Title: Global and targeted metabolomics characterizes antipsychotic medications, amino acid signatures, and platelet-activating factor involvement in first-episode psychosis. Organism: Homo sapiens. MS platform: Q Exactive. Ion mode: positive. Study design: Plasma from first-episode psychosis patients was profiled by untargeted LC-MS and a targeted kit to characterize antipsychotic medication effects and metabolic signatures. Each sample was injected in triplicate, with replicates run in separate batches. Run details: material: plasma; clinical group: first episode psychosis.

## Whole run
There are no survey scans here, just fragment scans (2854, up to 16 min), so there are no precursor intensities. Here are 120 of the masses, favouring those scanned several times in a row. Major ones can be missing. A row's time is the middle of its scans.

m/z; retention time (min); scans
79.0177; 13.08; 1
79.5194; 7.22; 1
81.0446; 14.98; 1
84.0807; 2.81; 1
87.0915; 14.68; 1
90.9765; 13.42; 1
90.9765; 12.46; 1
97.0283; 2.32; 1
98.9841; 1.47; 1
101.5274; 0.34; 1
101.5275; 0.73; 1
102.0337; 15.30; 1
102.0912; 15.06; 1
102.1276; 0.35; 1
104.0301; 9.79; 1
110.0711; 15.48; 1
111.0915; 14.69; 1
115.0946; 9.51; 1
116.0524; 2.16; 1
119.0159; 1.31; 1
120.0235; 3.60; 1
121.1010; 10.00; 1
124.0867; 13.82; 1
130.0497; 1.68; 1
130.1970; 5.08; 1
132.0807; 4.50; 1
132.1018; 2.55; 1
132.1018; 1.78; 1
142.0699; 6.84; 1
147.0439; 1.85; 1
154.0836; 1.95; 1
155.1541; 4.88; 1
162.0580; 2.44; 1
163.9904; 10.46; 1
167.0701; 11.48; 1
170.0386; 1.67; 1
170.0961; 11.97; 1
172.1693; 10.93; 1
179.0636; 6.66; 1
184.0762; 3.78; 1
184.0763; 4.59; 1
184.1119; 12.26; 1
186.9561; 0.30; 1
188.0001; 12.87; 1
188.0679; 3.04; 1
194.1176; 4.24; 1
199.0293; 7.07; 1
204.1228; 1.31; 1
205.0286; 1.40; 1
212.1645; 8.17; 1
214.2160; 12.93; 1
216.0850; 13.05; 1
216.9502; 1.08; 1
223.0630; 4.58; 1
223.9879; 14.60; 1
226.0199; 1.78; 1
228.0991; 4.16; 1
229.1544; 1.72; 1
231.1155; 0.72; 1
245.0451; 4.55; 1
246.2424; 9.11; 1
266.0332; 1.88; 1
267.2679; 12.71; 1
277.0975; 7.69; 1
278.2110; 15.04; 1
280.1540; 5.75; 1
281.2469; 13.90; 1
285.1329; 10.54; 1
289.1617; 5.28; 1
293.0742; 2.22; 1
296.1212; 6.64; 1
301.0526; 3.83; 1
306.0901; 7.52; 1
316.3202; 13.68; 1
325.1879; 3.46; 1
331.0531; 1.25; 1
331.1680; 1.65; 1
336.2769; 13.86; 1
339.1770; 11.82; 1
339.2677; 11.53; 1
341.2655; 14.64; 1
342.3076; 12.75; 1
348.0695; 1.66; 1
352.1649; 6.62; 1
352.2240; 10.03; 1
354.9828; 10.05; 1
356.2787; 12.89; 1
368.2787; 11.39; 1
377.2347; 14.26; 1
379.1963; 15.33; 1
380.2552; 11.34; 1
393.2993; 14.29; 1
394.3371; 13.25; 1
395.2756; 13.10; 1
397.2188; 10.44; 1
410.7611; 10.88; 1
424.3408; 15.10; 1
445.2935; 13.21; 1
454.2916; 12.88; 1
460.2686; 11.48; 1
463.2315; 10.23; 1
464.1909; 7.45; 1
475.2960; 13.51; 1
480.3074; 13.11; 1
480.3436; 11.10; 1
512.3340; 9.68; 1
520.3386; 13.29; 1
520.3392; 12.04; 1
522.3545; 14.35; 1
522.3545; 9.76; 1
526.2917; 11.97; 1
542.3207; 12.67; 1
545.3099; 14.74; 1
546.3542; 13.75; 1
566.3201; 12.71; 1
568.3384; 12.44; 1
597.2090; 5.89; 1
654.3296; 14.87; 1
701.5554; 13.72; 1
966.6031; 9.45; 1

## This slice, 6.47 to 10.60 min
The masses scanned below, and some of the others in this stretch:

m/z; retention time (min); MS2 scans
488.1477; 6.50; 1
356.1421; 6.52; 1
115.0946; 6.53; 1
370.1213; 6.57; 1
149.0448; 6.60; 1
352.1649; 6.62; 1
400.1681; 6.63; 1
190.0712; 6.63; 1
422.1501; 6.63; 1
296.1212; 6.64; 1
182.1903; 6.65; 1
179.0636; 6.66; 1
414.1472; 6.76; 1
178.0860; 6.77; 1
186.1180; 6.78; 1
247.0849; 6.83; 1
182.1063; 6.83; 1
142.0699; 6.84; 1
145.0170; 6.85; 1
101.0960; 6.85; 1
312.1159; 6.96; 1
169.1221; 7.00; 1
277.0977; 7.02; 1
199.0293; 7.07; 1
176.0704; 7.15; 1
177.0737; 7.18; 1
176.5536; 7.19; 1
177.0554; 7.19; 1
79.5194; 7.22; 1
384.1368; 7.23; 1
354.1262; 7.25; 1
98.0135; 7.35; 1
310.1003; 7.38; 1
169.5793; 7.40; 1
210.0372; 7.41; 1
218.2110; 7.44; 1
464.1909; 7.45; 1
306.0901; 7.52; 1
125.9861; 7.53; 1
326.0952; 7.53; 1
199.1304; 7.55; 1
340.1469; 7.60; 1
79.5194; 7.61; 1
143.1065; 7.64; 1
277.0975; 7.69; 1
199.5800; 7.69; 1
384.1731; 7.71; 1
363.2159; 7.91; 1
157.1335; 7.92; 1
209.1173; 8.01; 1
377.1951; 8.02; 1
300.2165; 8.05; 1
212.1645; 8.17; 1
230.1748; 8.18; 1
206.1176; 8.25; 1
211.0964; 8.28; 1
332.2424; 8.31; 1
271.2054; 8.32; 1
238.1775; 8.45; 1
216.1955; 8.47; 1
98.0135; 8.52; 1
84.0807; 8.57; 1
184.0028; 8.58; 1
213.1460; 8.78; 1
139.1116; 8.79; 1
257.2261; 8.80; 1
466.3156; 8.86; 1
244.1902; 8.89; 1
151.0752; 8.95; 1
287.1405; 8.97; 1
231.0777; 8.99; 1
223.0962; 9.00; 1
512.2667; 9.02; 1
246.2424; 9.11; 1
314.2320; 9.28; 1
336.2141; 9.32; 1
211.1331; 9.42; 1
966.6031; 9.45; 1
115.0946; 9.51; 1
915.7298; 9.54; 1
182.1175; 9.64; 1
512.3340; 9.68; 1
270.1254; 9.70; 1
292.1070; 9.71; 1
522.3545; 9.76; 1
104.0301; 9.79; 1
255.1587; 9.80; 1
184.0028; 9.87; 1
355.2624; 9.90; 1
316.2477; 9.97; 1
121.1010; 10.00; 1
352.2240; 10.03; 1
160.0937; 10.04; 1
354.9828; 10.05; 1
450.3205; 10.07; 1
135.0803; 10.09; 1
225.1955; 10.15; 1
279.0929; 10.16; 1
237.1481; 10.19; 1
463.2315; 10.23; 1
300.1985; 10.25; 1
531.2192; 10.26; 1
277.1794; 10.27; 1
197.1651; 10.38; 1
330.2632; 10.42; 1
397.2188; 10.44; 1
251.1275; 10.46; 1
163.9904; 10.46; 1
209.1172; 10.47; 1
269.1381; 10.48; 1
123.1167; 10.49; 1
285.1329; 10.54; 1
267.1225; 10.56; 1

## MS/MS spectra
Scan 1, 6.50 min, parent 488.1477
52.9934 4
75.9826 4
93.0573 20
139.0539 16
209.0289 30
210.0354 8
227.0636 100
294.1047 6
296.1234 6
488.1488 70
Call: Tentative formulas, best first: C23H26N3O7S+, score 0.47.

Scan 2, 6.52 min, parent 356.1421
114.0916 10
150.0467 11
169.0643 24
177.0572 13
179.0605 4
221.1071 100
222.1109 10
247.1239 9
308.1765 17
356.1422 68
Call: Likely formula C19H21N3O2S ([M+H]+, ion C19H22N3O2S+). Confidence 0.94.
Ranked candidates for C19H21N3O2S [M+H]+: O=S1c2ccccc2N=C(N2CCN(CCO)CC2)c2ccccc21 (in silico): 22% | other: 78%
Peak formulas, by exact mass: 356.1422 = precursor | 308.1765 = C19H22N3O+ | 247.1239 = C17H15N2+ | 221.1071 = C15H13N2+ | 169.0643 = C12H9O+ | 114.0916 = C6H12NO+

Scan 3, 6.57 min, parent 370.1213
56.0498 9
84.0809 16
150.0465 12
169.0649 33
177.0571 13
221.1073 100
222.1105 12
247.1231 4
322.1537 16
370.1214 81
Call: Likely formula C19H19N3O3S ([M+H]+, ion C19H20N3O3S+). Confidence 0.80.
Peak formulas, by exact mass: 370.1214 = precursor | 322.1537 = C19H20N3O2+ | 221.1073 = C15H13N2+ | 84.0809 = C5H10N+ | 56.0498 = C3H6N+

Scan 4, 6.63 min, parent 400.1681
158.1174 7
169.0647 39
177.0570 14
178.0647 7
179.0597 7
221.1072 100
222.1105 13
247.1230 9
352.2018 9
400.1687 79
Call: Level 3: C21H25N3O3S | [M+H]+ | Quetiapine Sulfoxide or isomer | O=S1c2ccccc2N=C(N2CCN(CCOCCO)CC2)c2ccccc21.
Peak formulas, by exact mass: 400.1687 = precursor | 352.2018 = C21H26N3O2+ | 247.1230 = C17H15N2+ | 221.1072 = C15H13N2+ | 179.0597 = C12H7N2+ | 158.1174 = C8H16NO2+

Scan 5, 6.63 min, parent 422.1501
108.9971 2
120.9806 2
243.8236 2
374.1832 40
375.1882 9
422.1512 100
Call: Elutes with scan 4, and the two masses fit one molecule, C21H25N3O3S, as [M+H]+ there and [M+Na]+ here. Tentatively Quetiapine Sulfoxide, [O-][S+]1c2ccccc2N=C(N2CCN(CCOCCO)CC2)c2ccccc21 (C21H25N3O3S, [M+Na]+). Confidence 0.66. Class: Benzothiazepines. This ion alone may not settle the call.
Peak formulas, by exact mass: 422.1512 = precursor | 374.1832 = C21H25N3NaO2+

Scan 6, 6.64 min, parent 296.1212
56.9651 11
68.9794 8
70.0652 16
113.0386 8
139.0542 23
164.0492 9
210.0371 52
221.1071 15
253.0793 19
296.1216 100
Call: c1ccc2c(c1)N=C(N1CCNCC1)c1ccccc1S2 or a close isomer (C17H17N3S, [M+H]+). Confidence 1.00.
Ranked candidates for C17H17N3S [M+H]+: c1ccc2c(c1)N=C(N1CCNCC1)c1ccccc1S2: 47% | other: 53%
Peak formulas, by exact mass: 296.1216 = precursor | 253.0793 = C15H13N2S+ | 221.1071 = C15H13N2+ | 210.0371 = C13H8NS+ | 139.0542 = C11H7+ | 113.0386 = C9H5+ | 70.0652 = C4H8N+ | 68.9794 = C3HS+

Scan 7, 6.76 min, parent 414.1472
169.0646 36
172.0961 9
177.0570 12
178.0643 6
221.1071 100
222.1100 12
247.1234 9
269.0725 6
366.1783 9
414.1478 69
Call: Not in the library, but it fragments like Quetiapine Sulfoxide (O=S1c2ccccc2N=C(N2CCN(CCOCCO)CC2)c2ccccc21) offset by +13.9793 = +O -H2. So [M+H]+ of C21H23N3O4S. Suggests CH2 oxidized to a carbonyl. Treat the relationship as a lead only.
Peak formulas, by exact mass: 414.1478 = precursor | 247.1234 = C17H15N2+ | 221.1071 = C15H13N2+ | 172.0961 = C8H14NO3+

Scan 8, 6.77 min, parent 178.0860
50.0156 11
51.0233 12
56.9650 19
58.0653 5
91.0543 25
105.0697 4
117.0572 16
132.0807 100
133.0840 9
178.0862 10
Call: Likely formula C10H11NO2 ([M+H]+, ion C10H12NO2+). Confidence 0.96.
Peak formulas, by exact mass: 178.0862 = precursor | 132.0807 = C9H10N+ | 117.0572 = C8H7N+• | 105.0697 = C8H9+ | 91.0543 = C7H7+ | 58.0653 = C3H8N+ | 51.0233 = C4H3+ | 50.0156 = C4H2+•

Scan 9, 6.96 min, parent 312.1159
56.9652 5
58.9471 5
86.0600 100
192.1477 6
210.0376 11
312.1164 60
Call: Tentative formulas, best first: C17H18N3OS+, score 0.75. If right, neutral C17H17N3OS, [M+H]+. Under C17H18N3OS+: assigned product ions: 210.0376 C13H8NS+, 86.0600 C4H8NO+.

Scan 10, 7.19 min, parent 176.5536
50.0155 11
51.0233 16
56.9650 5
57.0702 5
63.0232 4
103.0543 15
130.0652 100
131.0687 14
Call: No confident match or formula.

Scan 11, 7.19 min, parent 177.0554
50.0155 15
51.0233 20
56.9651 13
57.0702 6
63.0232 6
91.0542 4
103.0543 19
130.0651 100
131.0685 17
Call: Mass differences fit C2H2O3 to 103.0543. By mass alone: 103.0543 C8H7+, 63.0232 C5H3+, 51.0233 C4H3+.

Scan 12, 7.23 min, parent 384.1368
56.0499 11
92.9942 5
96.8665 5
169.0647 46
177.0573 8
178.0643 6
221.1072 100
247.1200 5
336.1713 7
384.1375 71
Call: Composition C20H22N3O3S+; not identified further. Confidence 0.91.
Peak formulas, by exact mass: 384.1375 = precursor | 336.1713 = C20H22N3O2+ | 221.1072 = C15H13N2+ | 177.0573 = C7H13O3S+ | 56.0499 = C3H6N+

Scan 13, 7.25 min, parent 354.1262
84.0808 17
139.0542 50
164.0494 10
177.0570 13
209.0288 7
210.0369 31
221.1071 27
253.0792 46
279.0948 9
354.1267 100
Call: Likely formula C19H19N3O2S ([M+H]+, ion C19H20N3O2S+). Confidence 0.98.
Ranked candidates for C19H19N3O2S [M+H]+: O=C(O)CN1CCN(C2=Nc3ccccc3Sc3ccccc32)CC1 (in silico): 19% | other: 81%
Peak formulas, by exact mass: 354.1267 = precursor | 279.0948 = C17H15N2S+ | 253.0792 = C15H13N2S+ | 221.1071 = C15H13N2+ | 210.0369 = C13H8NS+ | 209.0288 = C13H7NS+• | 84.0808 = C5H10N+

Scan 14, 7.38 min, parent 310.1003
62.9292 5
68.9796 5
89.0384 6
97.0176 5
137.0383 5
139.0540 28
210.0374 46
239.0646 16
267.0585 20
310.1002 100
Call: C17H16N3OS+ fits the precursor's mass; [M+H]+ of C17H15N3OS. Structure not assigned.
Peak formulas, by exact mass: 310.1002 = precursor | 267.0585 = C15H11N2OS+ | 239.0646 = C14H11N2S+ | 210.0374 = C13H8NS+ | 139.0540 = C11H7+ | 89.0384 = C7H5+ | 68.9796 = C3HS+

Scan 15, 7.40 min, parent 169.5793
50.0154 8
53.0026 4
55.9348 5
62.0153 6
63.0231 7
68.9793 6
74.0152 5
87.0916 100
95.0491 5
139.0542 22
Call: Not annotated.

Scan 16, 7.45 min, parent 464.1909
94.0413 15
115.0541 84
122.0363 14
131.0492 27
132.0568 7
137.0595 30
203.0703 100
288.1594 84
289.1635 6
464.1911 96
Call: Likely formula C23H29NO9 ([M+H]+, ion C23H30NO9+). Confidence 0.93. Class: Organooxygen compounds.
Ranked candidates for C23H29NO9 [M+H]+: COc1cc(C=CC=CC(=O)N2CCCCC2)ccc1OC1OC(C(=O)O)C(O)C(O)C1O (in silico): 22% | other: 78%
Peak formulas, by exact mass: 464.1911 = precursor | 288.1594 = C17H22NO3+ | 203.0703 = C12H11O3+ | 137.0595 = C8H9O2+ | 131.0492 = C9H7O+ | 122.0363 = C7H6O2+• | 115.0541 = C9H7+ | 94.0413 = C6H6O+•

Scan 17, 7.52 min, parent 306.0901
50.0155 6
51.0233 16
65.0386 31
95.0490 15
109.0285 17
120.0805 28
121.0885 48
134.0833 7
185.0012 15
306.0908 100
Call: Likely 4-[[4-(dimethylamino)phenyl]diazenyl]benzenesulfonic acid, CN(C)c1ccc(N=Nc2ccc(S(=O)(=O)O)cc2)cc1 (C14H15N3O3S, [M+H]+). Confidence 0.74. Class: Organonitrogen compounds.
Ranked candidates for C14H15N3O3S [M+H]+: 4-[[4-(dimethylamino)phenyl]diazenyl]benzenesulfonic acid, CN(C)c1ccc(N=Nc2ccc(S(=O)(=O)O)cc2)cc1: 74% | other: 26%
Peak formulas, by exact mass: 306.0908 = precursor | 185.0012 = C6H5N2O3S+ (*N=Nc1ccc(S(=O)(=O)O)cc1) | 134.0833 = C8H10N2+• | 121.0885 = C8H11N+• | 120.0805 = C8H10N+ (*c1ccc(N(C)C)cc1) | 109.0285 = C6H5O2+ | 95.0490 = C6H7O+ | 65.0386 = C5H5+ | 51.0233 = C4H3+ | 50.0155 = C4H2+•

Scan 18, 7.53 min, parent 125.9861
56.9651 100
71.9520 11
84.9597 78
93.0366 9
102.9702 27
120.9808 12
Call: Reads as inorganic or metal-containing ion. Confidence 0.80.

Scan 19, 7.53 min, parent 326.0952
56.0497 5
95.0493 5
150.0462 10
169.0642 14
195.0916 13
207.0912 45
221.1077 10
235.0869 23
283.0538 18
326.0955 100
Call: Composition C17H16N3O2S+; not identified further. Confidence 0.90.
Peak formulas, by exact mass: 326.0955 = precursor | 283.0538 = C15H11N2O2S+ | 235.0869 = C15H11N2O+ | 221.1077 = C15H13N2+ | 207.0912 = C14H11N2+ | 195.0916 = C13H11N2+ | 169.0642 = C12H9O+ | 95.0493 = C6H7O+ | 56.0497 = C3H6N+

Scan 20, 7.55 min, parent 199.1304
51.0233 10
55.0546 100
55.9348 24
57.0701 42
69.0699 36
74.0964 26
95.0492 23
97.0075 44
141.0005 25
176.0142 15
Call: By mass alone: 74.0964 C4H12N+, 57.0701 C4H9+.

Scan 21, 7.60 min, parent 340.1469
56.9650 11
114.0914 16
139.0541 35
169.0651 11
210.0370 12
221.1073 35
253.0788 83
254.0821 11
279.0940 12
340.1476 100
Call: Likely Quetiapine Hydroxy Impurity, OCCN1CCN(C2=Nc3ccccc3Sc3ccccc32)CC1 (C19H21N3OS, [M+H]+). Confidence 0.73.
Ranked candidates for C19H21N3OS [M+H]+: Quetiapine Hydroxy Impurity, OCCN1CCN(C2=Nc3ccccc3Sc3ccccc32)CC1: 73% | other: 27%
Peak formulas, by exact mass: 340.1476 = precursor | 279.0940 = C17H15N2S+ | 253.0788 = C15H13N2S+ | 221.1073 = C15H13N2+ | 210.0370 = C13H8NS+ (*C1=Nc2ccccc2Sc2ccccc21) | 169.0651 = C12H9O+ | 139.0541 = C11H7+ | 114.0914 = C6H12NO+

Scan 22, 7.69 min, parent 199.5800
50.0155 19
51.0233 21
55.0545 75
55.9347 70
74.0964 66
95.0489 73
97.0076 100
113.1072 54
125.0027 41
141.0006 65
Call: Unknown.

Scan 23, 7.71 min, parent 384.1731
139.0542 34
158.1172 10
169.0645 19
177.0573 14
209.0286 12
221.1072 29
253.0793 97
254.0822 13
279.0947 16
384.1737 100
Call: Formula C21H25N3O2S, ion [M+H]+. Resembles Quetiapine (OCCOCCN1CCN(C2=Nc3ccccc3Sc3ccccc32)CC1) but not peak for peak; possibly an isomer.
Peak formulas, by exact mass: 384.1737 = precursor | 279.0947 = C17H15N2S+ | 253.0793 = C15H13N2S+ | 221.1072 = C15H13N2+ | 209.0286 = C13H7NS+• | 169.0645 = C12H9O+ | 158.1172 = C8H16NO2+

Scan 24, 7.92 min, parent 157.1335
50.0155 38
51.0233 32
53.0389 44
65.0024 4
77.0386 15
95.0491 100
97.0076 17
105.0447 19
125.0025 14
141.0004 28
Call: By mass alone: 53.0389 C4H5+. Tentative formulas, best first: C8H17N2O+, score 0.11.

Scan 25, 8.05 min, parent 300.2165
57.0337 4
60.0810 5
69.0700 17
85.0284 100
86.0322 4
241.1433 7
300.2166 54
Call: acylcarnitine; CAR 9:1; C16H29NO4; [M+H]+.
Peak formulas, by exact mass: 300.2166 = precursor | 241.1433 = C13H21O4+ | 85.0284 = C4H5O2+ | 69.0700 = C5H9+ | 60.0810 = C3H10N+ | 57.0337 = C3H5O+

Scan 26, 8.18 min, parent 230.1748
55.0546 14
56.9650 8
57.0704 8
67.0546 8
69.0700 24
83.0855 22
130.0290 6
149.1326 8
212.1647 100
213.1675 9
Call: Likely formula C12H23NO3 ([M+H]+, ion C12H24NO3+). Confidence 0.95.
Peak formulas, by exact mass: 212.1647 = C12H22NO2+ | 149.1326 = C11H17+ | 83.0855 = C6H11+ | 69.0700 = C5H9+ | 67.0546 = C5H7+ | 57.0704 = C4H9+ | 55.0546 = C4H7+

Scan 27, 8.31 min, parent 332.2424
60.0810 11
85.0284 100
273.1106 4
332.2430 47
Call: Lipid: CAR 10:0;O (C17H33NO5, [M+H]+).
Peak formulas, by exact mass: 332.2430 = precursor | 85.0284 = C4H5O2+ | 60.0810 = C3H10N+

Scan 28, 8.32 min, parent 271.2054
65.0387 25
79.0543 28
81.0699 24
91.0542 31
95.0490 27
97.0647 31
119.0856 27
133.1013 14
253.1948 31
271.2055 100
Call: Composition C19H27O+; not identified further. Confidence 1.00. Class: Steroids and steroid derivatives.
Ranked candidates for C19H26O [M+H]+: CC12CCC3C(C=CC4=CCCCC43C)C1CCC2=O: 26% | other: 74%
Peak formulas, by exact mass: 271.2055 = precursor | 253.1948 = C19H25+ | 133.1013 = C10H13+ | 119.0856 = C9H11+ | 97.0647 = C6H9O+ | 95.0490 = C6H7O+ | 91.0542 = C7H7+ | 81.0699 = C6H9+ | 79.0543 = C6H7+ | 65.0387 = C5H5+

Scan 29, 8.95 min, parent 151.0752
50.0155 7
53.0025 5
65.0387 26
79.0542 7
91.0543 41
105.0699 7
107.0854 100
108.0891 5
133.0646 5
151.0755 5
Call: Likely formula C9H10O2 ([M+H]+, ion C9H11O2+). Confidence 0.99.
Ranked candidates for C9H10O2 [M+H]+: 3,4-Dimethylbenzoic acid, Cc1ccc(C(=O)O)cc1C: 18% | 2,4-dimethylbenzoic acid, Cc1ccc(C(=O)O)c(C)c1: 3% | 3,5-dimethylbenzoic acid, Cc1cc(C)cc(C(=O)O)c1: 3% | other: 76%
Peak formulas, by exact mass: 151.0755 = precursor | 133.0646 = C9H9O+ | 107.0854 = C8H11+ | 105.0699 = C8H9+ | 91.0543 = C7H7+ | 79.0542 = C6H7+ | 65.0387 = C5H5+ | 53.0025 = C3HO+

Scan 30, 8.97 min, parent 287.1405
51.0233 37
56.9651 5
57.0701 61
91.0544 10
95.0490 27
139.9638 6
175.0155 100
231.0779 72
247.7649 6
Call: Likely formula C14H23O4P ([M+H]+, ion C14H24O4P+). Confidence 0.99.
Ranked candidates for C14H23O4P [M+H]+: (2,4-ditert-butylphenyl) dihydrogen phosphate, CC(C)(C)c1ccc(OP(=O)(O)O)c(C(C)(C)C)c1: 33% | (3,5-ditert-butylphenyl) dihydrogen phosphate, CC(C)(C)c1cc(OP(=O)(O)O)cc(C(C)(C)C)c1: 5% | other: 62%
Peak formulas, by exact mass: 231.0779 = C10H16O4P+ | 175.0155 = C6H8O4P+ | 95.0490 = C6H7O+ | 91.0544 = C7H7+ | 57.0701 = C4H9+ | 51.0233 = C4H3+

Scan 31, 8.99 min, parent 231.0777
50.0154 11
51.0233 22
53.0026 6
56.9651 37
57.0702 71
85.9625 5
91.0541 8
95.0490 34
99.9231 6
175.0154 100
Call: Likely formula C10H15O4P ([M+H]+, ion C10H16O4P+). Confidence 0.97.
Ranked candidates for C10H15O4P [M+H]+: (4-tert-butylphenyl) dihydrogen phosphate, CC(C)(C)c1ccc(OP(=O)(O)O)cc1: 7% | (2-tert-butylphenyl) dihydrogen phosphate, CC(C)(C)c1ccccc1OP(=O)(O)O: 4% | other: 89%
Peak formulas, by exact mass: 175.0154 = C6H8O4P+ | 95.0490 = C6H7O+ | 91.0541 = C7H7+ | 57.0702 = C4H9+ | 53.0026 = C3HO+ | 51.0233 = C4H3+ | 50.0154 = C4H2+•

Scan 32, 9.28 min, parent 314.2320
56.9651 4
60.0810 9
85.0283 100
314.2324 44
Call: Composition C17H32NO4+; not identified further. Confidence 1.00.
Peak formulas, by exact mass: 314.2324 = precursor | 85.0283 = C4H5O2+ | 60.0810 = C3H10N+

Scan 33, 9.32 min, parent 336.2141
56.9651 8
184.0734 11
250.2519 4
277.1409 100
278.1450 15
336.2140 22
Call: Tentatively the lipid CAR 10:1 (C17H31NO4, [M+Na]+). Confidence 0.72.
Peak formulas, by exact mass: 336.2140 = precursor | 277.1409 = C14H22NaO4+

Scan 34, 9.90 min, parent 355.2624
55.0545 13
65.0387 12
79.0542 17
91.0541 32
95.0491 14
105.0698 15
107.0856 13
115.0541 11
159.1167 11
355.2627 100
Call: Composition C24H35O2+; not identified further. Confidence 0.99.
Peak formulas, by exact mass: 355.2627 = precursor | 159.1167 = C12H15+ | 115.0541 = C9H7+ | 107.0856 = C8H11+ | 105.0698 = C8H9+ | 95.0491 = C6H7O+ | 91.0541 = C7H7+ | 79.0542 = C6H7+ | 65.0387 = C5H5+ | 55.0545 = C4H7+

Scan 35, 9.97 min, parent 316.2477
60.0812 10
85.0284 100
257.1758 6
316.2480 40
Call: acylcarnitine; CAR 10:0; C17H33NO4; [M+H]+.
Peak formulas, by exact mass: 316.2480 = precursor | 85.0284 = C4H5O2+ | 60.0812 = C3H10N+

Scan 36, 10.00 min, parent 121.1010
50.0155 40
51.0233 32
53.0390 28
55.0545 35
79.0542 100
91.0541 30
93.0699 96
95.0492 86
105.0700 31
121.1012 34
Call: Composition C9H13+; not identified further. Confidence 0.99.
Ranked candidates for C9H14O [M+H-H2O]+: 5-prop-1-en-2-ylcyclohex-2-en-1-ol, C=C(C)C1CC=CC(O)C1: 8% | cyclonona-2,6-dien-1-ol, OC1C=CCCC=CCC1: 5% | 2,6-dimethylhept-5-en-3-yn-2-ol, CC(C)=CC#CC(C)(C)O: 5% | 2-methylocta-3,5,7-trien-2-ol, C=CC=CC=CC(C)(C)O: 5% | nona-3,5,7-trien-2-ol, CC=CC=CC=CC(C)O: 5% | other: 72%
Peak formulas, by exact mass: 121.1012 = precursor | 105.0700 = C8H9+ | 93.0699 = C7H9+ | 91.0541 = C7H7+ | 79.0542 = C6H7+ | 55.0545 = C4H7+ | 53.0390 = C4H5+ | 51.0233 = C4H3+ | 50.0155 = C4H2+•

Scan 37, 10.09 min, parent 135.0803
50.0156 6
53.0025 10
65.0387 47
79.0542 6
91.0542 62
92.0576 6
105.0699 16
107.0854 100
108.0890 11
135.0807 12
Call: Composition C9H11O+; not identified further. Confidence 1.00.
Peak formulas, by exact mass: 135.0807 = precursor | 107.0854 = C8H11+ | 105.0699 = C8H9+ | 91.0542 = C7H7+ | 79.0542 = C6H7+ | 65.0387 = C5H5+ | 53.0025 = C3HO+

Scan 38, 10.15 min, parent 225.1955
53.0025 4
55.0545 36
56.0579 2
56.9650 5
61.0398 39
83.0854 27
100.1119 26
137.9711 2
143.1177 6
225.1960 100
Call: Level 2: Dicyclohexylurea | C13H24N2O | [M+H]+ | O=C(NC1CCCCC1)NC1CCCCC1.
Peak formulas, by exact mass: 225.1960 = precursor | 143.1177 = C7H15N2O+ (*NC(=O)NC1CCCCC1) | 100.1119 = C6H14N+ (*NC1CCCCC1) | 83.0854 = C6H11+ (*C1CCCCC1) | 55.0545 = C4H7+

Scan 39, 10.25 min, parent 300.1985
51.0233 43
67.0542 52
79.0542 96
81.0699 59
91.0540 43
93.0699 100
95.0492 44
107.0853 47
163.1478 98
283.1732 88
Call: Composition C16H30NO2S+; not identified further. Confidence 0.98.
Peak formulas, by exact mass: 283.1732 = C16H27O2S+ | 163.1478 = C12H19+ | 107.0853 = C8H11+ | 95.0492 = C6H7O+ | 93.0699 = C7H9+ | 91.0540 = C7H7+ | 81.0699 = C6H9+ | 79.0542 = C6H7+ | 67.0542 = C5H7+ | 51.0233 = C4H3+

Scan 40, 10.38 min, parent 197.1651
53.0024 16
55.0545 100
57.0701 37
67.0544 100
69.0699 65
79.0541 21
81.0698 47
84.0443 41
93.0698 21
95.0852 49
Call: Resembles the [M+H]+ spectrum of Rilmenidine (C1COC(NC(C2CC2)C2CC2)=N1, m/z 181.1335); the precursor differs by +CH4. Likely C11H20N2O, observed as [M+H]+. The scaffold is a hypothesis.
Peak formulas, by exact mass: 95.0852 = C7H11+ | 93.0698 = C7H9+ | 81.0698 = C6H9+ | 79.0541 = C6H7+ | 69.0699 = C5H9+ | 67.0544 = C5H7+ | 57.0701 = C4H9+ | 55.0545 = C4H7+

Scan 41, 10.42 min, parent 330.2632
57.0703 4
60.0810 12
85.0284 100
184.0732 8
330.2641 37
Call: Composition C18H36NO4+; not identified further. Confidence 1.00.
Peak formulas, by exact mass: 330.2641 = precursor | 85.0284 = C4H5O2+ | 60.0810 = C3H10N+

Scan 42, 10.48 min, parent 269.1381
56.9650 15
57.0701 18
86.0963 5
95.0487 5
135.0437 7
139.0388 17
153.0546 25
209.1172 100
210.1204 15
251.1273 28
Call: Composition C14H21O5+; not identified further. Confidence 0.99.
Peak formulas, by exact mass: 251.1273 = C14H19O4+ | 209.1172 = C12H17O3+ | 153.0546 = C8H9O3+ | 139.0388 = C7H7O3+ | 135.0437 = C8H7O2+ | 95.0487 = C6H7O+ | 57.0701 = C4H9+

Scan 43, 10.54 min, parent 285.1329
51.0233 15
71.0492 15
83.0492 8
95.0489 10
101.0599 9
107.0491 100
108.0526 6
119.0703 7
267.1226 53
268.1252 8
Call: Composition C14H21O6+; not identified further. Confidence 1.00.
Peak formulas, by exact mass: 267.1226 = C14H19O5+ | 119.0703 = C5H11O3+ | 107.0491 = C7H7O+ | 101.0599 = C5H9O2+ | 95.0489 = C6H7O+ | 83.0492 = C5H7O+ | 71.0492 = C4H7O+ | 51.0233 = C4H3+

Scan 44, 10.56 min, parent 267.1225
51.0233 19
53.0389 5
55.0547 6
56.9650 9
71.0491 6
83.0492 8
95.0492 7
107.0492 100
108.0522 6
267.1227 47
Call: Composition C14H19O5+; not identified further. Confidence 0.99.
Peak formulas, by exact mass: 267.1227 = precursor | 107.0492 = C7H7O+ | 95.0492 = C6H7O+ | 83.0492 = C5H7O+ | 71.0491 = C4H7O+ | 55.0547 = C4H7+ | 53.0389 = C4H5+ | 51.0233 = C4H3+

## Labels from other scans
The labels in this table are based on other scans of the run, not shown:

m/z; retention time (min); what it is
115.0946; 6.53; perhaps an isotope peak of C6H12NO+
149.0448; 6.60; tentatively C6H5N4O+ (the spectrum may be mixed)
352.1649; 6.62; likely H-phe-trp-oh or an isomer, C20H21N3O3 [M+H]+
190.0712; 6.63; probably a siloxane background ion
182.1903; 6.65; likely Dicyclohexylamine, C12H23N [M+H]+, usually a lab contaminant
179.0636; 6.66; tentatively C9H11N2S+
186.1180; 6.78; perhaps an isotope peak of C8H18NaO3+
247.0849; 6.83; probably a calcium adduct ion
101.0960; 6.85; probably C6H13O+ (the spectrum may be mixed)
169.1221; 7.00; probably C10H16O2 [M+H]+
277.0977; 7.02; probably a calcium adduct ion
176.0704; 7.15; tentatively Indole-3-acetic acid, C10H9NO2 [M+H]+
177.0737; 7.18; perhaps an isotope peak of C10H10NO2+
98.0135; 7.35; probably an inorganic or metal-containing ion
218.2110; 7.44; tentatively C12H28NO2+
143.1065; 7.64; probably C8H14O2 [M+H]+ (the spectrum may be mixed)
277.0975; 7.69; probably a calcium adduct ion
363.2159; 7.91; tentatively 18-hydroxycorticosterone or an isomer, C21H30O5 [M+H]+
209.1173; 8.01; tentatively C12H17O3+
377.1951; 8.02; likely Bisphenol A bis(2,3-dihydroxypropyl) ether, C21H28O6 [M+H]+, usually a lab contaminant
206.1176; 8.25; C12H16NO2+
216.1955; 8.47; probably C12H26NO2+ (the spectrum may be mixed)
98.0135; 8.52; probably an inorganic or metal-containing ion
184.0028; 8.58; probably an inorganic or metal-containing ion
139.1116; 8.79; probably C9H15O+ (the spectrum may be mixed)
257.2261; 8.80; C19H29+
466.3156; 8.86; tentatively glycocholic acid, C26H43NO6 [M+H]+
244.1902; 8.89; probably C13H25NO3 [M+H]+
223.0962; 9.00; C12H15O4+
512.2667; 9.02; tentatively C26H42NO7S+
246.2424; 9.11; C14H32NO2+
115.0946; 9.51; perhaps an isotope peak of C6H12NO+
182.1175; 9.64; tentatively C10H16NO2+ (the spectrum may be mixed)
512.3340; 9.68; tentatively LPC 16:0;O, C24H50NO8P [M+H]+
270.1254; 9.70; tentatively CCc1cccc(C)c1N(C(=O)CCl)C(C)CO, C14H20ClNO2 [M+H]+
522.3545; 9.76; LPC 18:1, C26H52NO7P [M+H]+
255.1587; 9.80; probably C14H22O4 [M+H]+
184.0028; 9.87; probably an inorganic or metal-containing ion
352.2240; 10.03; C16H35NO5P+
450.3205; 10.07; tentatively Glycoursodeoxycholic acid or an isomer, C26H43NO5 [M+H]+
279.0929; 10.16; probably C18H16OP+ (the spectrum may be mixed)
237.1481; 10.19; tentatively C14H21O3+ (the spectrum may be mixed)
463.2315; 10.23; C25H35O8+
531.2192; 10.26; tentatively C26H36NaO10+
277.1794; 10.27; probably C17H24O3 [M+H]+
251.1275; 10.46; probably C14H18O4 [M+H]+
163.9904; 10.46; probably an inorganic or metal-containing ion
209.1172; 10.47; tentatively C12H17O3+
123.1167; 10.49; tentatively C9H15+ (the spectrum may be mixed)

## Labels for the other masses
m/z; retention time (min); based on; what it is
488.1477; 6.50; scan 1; unknown
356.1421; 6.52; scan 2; probably C19H21N3O2S [M+H]+
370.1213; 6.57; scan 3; probably C19H19N3O3S [M+H]+
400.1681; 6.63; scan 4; tentatively Quetiapine Sulfoxide or an isomer, C21H25N3O3S [M+H]+
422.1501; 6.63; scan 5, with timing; probably [M+Na]+ of the molecule that gives 400.1681 (tentatively Quetiapine Sulfoxide or an isomer)
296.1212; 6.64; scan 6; c1ccc2c(c1)N=C(N1CCNCC1)c1ccccc1S2 or an isomer, C17H17N3S [M+H]+
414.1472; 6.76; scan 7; probably C21H23N3O4S [M+H]+
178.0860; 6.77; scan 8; probably C10H11NO2 [M+H]+
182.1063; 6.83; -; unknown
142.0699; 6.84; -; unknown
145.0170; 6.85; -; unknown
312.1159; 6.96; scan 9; unknown
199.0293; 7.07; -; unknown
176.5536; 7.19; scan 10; unknown
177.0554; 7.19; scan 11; unknown
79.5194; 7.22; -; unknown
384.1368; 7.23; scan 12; C20H22N3O3S+
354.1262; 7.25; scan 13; probably C19H19N3O2S [M+H]+
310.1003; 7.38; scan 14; probably C17H15N3OS [M+H]+
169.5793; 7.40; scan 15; unknown
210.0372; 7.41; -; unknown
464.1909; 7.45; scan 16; probably C23H29NO9 [M+H]+
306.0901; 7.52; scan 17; likely 4-[[4-(dimethylamino)phenyl]diazenyl]benzenesulfonic acid, C14H15N3O3S [M+H]+
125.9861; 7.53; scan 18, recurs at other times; probably an inorganic or metal-containing ion (perhaps background, or a peak's tail)
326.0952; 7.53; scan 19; C17H16N3O2S+
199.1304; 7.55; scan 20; unknown
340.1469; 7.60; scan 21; likely Quetiapine Hydroxy Impurity, C19H21N3OS [M+H]+
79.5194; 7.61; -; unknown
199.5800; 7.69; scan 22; unknown
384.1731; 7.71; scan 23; tentatively Quetiapine or an isomer, C21H25N3O2S [M+H]+
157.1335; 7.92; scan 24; unknown
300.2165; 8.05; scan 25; CAR 9:1, C16H29NO4 [M+H]+
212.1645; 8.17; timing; probably [M+H-H2O]+ of the molecule that gives 230.1748 (C12H23NO3)
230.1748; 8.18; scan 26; probably C12H23NO3 [M+H]+
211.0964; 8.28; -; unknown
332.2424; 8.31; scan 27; CAR 10:0;O, C17H33NO5 [M+H]+
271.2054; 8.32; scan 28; C19H27O+
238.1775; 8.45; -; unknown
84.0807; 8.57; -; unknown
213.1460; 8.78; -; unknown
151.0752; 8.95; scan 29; probably C9H10O2 [M+H]+
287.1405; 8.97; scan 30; probably C14H23O4P [M+H]+
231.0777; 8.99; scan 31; probably C10H15O4P [M+H]+
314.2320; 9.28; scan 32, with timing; probably [M+H]+ of the molecule that gives 336.2141 (tentatively CAR 10:1)
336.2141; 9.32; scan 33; tentatively CAR 10:1, C17H31NO4 [M+Na]+
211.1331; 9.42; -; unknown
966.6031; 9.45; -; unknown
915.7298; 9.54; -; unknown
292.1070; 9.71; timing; probably [M+Na]+ of the molecule that gives 270.1254 (tentatively CCc1cccc(C)c1N(C(=O)CCl)C(C)CO)
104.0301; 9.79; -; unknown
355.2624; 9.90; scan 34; C24H35O2+
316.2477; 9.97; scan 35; CAR 10:0, C17H33NO4 [M+H]+
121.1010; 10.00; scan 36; C9H13+
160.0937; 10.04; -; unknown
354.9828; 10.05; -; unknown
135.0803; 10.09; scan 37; C9H11O+
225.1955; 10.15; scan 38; putatively Dicyclohexylurea, C13H24N2O [M+H]+, usually a lab contaminant
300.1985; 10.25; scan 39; C16H30NO2S+
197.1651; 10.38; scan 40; probably C11H20N2O [M+H]+
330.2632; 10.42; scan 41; C18H36NO4+
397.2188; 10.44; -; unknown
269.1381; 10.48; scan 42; C14H21O5+
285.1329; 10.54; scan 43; C14H21O6+
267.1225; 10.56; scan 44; C14H19O5+

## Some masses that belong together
- At 6.63 min, 2 masses probably come from one molecule, tentatively Quetiapine Sulfoxide or an isomer (C21H25N3O3S): 400.1681 [M+H]+ and 422.1501 [M+Na]+.
- At 8.18 min, 2 masses probably come from one molecule, C12H23NO3: 230.1748 [M+H]+ and 212.1645 [M+H-H2O]+.
- At 9.32 min, 2 masses probably come from one molecule, tentatively CAR 10:1 (C17H31NO4): 336.2141 [M+Na]+ and 314.2320 [M+H]+.
- At 9.70 min, 2 masses probably come from one molecule, tentatively CCc1cccc(C)c1N(C(=O)CCl)C(C)CO (C14H20ClNO2): 270.1254 [M+H]+ and 292.1070 [M+Na]+.